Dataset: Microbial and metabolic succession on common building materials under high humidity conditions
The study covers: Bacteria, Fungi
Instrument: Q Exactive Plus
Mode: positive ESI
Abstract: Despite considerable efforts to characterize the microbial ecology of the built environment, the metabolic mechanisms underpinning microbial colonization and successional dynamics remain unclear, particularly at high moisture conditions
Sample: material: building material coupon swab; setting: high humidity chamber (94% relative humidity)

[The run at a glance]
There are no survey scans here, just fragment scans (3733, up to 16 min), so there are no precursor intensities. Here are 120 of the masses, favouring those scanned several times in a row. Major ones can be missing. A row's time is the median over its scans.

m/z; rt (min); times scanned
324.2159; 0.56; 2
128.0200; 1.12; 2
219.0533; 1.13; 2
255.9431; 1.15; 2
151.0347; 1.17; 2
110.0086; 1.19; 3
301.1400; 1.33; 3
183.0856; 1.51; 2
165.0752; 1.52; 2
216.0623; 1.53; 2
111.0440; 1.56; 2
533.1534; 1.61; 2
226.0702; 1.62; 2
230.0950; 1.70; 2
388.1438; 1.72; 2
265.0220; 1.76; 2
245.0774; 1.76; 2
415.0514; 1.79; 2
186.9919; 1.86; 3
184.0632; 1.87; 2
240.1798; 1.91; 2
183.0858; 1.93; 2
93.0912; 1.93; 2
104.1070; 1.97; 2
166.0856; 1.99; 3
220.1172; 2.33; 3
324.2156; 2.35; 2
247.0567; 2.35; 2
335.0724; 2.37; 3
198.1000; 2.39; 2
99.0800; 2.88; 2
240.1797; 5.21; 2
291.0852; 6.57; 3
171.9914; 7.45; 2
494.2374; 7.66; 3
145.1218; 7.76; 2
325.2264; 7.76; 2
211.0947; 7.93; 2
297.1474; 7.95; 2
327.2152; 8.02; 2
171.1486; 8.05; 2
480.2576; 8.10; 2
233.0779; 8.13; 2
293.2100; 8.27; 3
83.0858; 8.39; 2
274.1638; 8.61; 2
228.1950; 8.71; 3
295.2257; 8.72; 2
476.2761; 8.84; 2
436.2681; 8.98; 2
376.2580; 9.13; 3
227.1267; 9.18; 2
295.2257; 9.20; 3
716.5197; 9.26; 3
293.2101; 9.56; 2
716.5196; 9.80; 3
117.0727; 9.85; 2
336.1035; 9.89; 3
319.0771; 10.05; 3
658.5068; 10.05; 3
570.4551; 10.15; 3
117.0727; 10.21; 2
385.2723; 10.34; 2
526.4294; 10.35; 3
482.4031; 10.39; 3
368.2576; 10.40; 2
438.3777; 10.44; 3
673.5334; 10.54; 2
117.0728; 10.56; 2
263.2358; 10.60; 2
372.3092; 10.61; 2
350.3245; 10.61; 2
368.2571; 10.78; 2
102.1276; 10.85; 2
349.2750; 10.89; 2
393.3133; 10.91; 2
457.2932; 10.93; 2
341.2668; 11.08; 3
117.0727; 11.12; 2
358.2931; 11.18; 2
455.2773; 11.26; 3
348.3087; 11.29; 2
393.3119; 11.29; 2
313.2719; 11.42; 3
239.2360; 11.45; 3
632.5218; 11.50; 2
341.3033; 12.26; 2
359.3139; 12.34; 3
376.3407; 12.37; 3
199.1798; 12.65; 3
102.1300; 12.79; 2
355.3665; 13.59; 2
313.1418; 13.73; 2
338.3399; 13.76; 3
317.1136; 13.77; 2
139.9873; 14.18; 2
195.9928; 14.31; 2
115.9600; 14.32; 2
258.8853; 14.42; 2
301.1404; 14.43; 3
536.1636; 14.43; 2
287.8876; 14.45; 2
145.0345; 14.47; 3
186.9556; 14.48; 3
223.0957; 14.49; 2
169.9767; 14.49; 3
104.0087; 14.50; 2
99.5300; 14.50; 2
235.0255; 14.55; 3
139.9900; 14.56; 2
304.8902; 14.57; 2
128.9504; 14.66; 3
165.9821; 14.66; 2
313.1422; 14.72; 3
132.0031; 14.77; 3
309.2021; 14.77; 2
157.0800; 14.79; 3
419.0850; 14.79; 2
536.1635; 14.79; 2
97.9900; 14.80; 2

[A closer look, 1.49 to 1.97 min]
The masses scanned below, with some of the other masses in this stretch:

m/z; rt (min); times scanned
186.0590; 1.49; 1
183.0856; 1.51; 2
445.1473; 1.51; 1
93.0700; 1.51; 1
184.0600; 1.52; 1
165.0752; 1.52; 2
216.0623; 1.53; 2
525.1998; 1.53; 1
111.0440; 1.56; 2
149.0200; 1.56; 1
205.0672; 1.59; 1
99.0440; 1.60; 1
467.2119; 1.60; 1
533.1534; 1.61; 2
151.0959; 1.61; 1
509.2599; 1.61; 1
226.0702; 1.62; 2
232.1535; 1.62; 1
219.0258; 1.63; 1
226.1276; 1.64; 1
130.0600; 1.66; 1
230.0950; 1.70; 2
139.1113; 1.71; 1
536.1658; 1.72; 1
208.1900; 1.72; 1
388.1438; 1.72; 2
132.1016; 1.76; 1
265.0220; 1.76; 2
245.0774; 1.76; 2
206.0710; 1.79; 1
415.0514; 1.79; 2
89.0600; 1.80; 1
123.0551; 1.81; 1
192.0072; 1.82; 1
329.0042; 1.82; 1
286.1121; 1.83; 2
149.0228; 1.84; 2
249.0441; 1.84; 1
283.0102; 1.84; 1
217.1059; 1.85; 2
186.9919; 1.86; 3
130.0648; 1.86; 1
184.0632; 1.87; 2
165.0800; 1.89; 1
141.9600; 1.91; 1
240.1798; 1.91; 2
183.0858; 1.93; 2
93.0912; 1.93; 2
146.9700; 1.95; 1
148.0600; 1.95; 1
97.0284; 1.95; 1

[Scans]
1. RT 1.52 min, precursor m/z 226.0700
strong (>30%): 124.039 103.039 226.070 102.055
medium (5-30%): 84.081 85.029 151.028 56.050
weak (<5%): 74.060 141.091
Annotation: Fragments: 124.039 C6H6NO2+, 103.039 C4H7O3+. Composition C10H12NO5+; not identified further. Confidence 0.99.
Chance of each structure for C10H12NO5 [M]+: 9% O=C(O)CC(O)C[n+]1cccc(C(=O)O)c1 (in silico); 7% O=C(O)c1ccc[n+](CCC(O)C(=O)O)c1 (in silico); 84% other

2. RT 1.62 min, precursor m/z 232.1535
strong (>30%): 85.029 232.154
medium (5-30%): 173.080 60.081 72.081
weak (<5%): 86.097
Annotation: Fragment formulas: 173.080 C8H13O4+, 85.029 C4H5O2+, 60.081 C3H10N+. CAR 4:0, C11H21NO4, [M+H]+ (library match).

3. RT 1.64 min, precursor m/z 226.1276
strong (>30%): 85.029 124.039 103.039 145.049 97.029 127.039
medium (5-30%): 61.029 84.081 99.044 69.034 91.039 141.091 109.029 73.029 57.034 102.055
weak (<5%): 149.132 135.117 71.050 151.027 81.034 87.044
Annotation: Fragment formulas: 145.049 C6H9O4+, 103.039 C4H7O3+, 85.029 C4H5O2+. Composition C8H20NO6+; not identified further. Confidence 1.00.

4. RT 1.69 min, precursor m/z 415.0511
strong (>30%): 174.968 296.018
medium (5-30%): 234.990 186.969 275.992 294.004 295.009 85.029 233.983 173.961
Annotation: Reads as inorganic or metal-containing ion. This scan alone may not settle the call. Confidence 0.78.

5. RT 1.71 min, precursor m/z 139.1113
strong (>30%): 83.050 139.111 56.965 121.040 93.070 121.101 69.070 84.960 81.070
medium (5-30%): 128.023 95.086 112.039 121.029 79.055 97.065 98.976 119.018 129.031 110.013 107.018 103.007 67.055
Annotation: Composition C9H15O+; not identified further. This scan alone may not settle the call. Confidence 0.98.

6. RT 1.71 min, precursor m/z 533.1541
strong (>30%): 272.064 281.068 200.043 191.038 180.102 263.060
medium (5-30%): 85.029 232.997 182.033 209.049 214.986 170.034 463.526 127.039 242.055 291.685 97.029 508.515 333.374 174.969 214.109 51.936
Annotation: Fragments with one fitting formula: 127.039 C6H7O3+, 97.029 C5H5O2+, 85.029 C4H5O2+.

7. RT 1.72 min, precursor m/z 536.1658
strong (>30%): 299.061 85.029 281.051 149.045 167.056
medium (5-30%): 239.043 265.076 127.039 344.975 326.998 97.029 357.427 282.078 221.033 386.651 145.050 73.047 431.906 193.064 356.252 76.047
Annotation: Fragments with one fitting formula: 127.039 C6H7O3+, 97.029 C5H5O2+, 85.029 C4H5O2+.

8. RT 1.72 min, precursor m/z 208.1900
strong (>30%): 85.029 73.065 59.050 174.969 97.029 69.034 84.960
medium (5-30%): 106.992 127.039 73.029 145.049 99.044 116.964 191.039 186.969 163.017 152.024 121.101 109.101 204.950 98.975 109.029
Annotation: Not annotated.

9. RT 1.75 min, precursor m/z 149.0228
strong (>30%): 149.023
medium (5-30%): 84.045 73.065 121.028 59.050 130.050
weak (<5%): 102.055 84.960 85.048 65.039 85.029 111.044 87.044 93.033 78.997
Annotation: Peaks explained: 121.028 C7H5O2+, 93.033 C6H5O+, 65.039 C5H5+. Tentative composition C8H5O3+.

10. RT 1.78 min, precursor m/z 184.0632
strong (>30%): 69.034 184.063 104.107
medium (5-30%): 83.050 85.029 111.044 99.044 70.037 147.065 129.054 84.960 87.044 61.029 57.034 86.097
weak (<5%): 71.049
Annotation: Fragment formulas: 104.107 C5H14NO+, 83.050 C5H7O+, 69.034 C4H5O+. [M+H]+ of C5H13NO4S; best candidate, uncertain: choline sulfate, C[N+](C)(C)CCOS(=O)(=O)[O-]. Confidence 0.69.
Chance of each structure for C5H13NO4S [M+H]+: 69% choline sulfate, C[N+](C)(C)CCOS(=O)(=O)[O-]; 31% other

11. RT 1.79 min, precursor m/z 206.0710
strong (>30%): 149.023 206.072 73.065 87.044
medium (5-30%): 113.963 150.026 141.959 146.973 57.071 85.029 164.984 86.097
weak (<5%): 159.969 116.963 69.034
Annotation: Tentative composition C6H14NaO6+. What was isolated is the M+1 isotope of that ion.

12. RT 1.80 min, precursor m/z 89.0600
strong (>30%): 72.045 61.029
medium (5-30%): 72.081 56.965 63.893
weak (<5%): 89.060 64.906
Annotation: Mass differences fit C2H4 to 61.029. Fragments with one fitting formula: 61.029 C2H5O2+.

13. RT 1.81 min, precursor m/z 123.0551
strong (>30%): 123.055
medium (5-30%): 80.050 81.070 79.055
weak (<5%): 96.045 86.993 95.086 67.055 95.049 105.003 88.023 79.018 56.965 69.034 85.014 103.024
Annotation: Assigned ions: 96.045 C5H6NO+, 80.050 C5H6N+. C6H6N2O, seen as [M+H]+; assigned to Nicotinamide, NC(=O)c1cccnc1.

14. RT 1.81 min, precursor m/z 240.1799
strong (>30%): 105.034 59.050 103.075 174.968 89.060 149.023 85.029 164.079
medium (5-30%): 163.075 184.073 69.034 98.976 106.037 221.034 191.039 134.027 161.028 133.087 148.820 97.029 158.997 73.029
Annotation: Fragment formulas: 103.075 C5H11O2+, 89.060 C4H9O2+, 59.050 C3H7O+. Composition C10H26NO5+; not identified further.

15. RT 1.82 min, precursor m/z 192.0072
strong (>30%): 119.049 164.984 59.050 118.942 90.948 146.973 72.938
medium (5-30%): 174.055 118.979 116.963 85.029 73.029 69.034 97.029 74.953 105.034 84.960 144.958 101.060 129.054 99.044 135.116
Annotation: Reads as inorganic or metal-containing ion. Confidence 0.80.

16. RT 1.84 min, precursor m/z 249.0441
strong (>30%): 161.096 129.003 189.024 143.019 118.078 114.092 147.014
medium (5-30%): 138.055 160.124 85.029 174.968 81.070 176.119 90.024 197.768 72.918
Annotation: Mass differences fit C2H4O2 to 189.024. Fragments with one fitting formula: 85.029 C4H5O2+, 81.070 C6H9+.

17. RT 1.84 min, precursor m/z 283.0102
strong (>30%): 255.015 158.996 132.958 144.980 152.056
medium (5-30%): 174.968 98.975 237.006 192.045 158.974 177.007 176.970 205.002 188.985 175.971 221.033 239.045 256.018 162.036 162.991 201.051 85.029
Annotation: Reads as metal adduct ion. Confidence 0.58.

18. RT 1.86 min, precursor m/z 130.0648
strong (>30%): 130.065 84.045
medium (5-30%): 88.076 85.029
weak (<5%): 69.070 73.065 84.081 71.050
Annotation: Fragments with one fitting formula: 73.065 C4H9O+, 69.070 C5H9+.

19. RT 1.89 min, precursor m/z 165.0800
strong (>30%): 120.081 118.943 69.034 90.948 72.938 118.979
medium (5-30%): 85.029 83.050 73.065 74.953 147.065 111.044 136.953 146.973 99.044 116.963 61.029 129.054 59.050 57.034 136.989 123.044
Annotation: Fragments with one fitting formula: 120.081 C8H10N+, 111.044 C6H7O2+, 99.044 C5H7O2+, 73.065 C4H9O+, 59.050 C3H7O+. Commonly read as 120.081 (phenylalanine immonium), though other structures fit.

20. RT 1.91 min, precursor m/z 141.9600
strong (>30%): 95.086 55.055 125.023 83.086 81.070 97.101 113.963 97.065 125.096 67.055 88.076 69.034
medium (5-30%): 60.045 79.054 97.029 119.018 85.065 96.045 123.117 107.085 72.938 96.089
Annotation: No confident match or formula.

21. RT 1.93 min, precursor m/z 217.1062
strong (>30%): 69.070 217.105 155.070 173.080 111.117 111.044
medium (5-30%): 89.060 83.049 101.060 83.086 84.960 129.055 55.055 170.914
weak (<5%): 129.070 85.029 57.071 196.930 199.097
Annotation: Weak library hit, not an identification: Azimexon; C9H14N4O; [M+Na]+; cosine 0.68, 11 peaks. Formula candidates: C10H17O5+ 0.87. The first would be C10H16O5 as [M+H]+. Under C10H17O5+: fragment formulas: 173.080 C8H13O4+, 155.070 C8H11O3+, 69.070 C5H9+.

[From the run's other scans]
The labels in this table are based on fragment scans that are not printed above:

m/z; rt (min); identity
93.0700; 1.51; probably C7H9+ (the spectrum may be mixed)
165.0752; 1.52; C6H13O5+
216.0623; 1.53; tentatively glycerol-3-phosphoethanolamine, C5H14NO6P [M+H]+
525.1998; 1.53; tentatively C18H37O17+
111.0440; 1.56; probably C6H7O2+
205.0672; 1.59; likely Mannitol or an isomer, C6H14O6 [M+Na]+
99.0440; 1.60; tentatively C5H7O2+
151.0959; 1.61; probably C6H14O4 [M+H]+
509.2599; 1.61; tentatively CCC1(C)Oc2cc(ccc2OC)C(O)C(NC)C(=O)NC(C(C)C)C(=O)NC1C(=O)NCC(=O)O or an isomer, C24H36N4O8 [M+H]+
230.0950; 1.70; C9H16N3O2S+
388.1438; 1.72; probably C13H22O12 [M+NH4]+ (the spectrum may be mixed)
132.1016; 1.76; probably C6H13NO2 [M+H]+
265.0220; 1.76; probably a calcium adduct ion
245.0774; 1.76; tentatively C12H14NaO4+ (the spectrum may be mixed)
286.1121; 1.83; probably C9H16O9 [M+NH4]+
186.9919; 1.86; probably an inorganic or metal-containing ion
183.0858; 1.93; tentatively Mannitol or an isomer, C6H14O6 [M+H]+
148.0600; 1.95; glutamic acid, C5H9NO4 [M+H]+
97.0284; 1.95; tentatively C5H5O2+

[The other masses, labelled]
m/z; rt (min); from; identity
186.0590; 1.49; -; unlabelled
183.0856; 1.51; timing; probably [M+H]+ of the molecule that gives 205.0672 (likely Mannitol or an isomer)
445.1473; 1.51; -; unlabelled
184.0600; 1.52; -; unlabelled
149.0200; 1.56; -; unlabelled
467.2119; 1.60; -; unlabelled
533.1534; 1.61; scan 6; unlabelled
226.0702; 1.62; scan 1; C10H12NO5+
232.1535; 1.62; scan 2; putatively CAR 4:0, C11H21NO4 [M+H]+
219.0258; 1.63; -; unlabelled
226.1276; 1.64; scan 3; C8H20NO6+
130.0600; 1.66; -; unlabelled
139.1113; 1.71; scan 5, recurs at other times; probably C9H15O+ (perhaps background, or a peak's tail)
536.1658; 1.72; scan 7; unlabelled
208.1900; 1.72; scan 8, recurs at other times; unlabelled (perhaps background, or a peak's tail)
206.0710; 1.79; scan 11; perhaps an isotope peak of C6H14NaO6+
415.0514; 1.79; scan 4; probably an inorganic or metal-containing ion
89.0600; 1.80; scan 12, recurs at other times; unlabelled (perhaps background, or a peak's tail)
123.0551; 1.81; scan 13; likely Nicotinamide, C6H6N2O [M+H]+
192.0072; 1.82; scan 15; probably an inorganic or metal-containing ion
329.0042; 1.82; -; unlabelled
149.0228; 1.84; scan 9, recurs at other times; tentatively C8H5O3+ (perhaps background, or a peak's tail)
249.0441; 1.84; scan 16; unlabelled
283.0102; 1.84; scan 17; probably a metal adduct ion
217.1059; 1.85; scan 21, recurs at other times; unlabelled (perhaps background, or a peak's tail)
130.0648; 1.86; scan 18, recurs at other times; unlabelled (perhaps background, or a peak's tail)
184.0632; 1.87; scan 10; tentatively choline sulfate, C5H13NO4S [M+H]+
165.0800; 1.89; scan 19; unlabelled
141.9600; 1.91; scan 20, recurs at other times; unlabelled (perhaps background, or a peak's tail)
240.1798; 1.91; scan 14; probably C10H26NO5+
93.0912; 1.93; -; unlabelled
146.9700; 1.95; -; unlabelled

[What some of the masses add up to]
- At 1.59 min, 2 masses probably come from one molecule, likely Mannitol or an isomer (C6H14O6): 205.0672 [M+Na]+ and 183.0856 [M+H]+.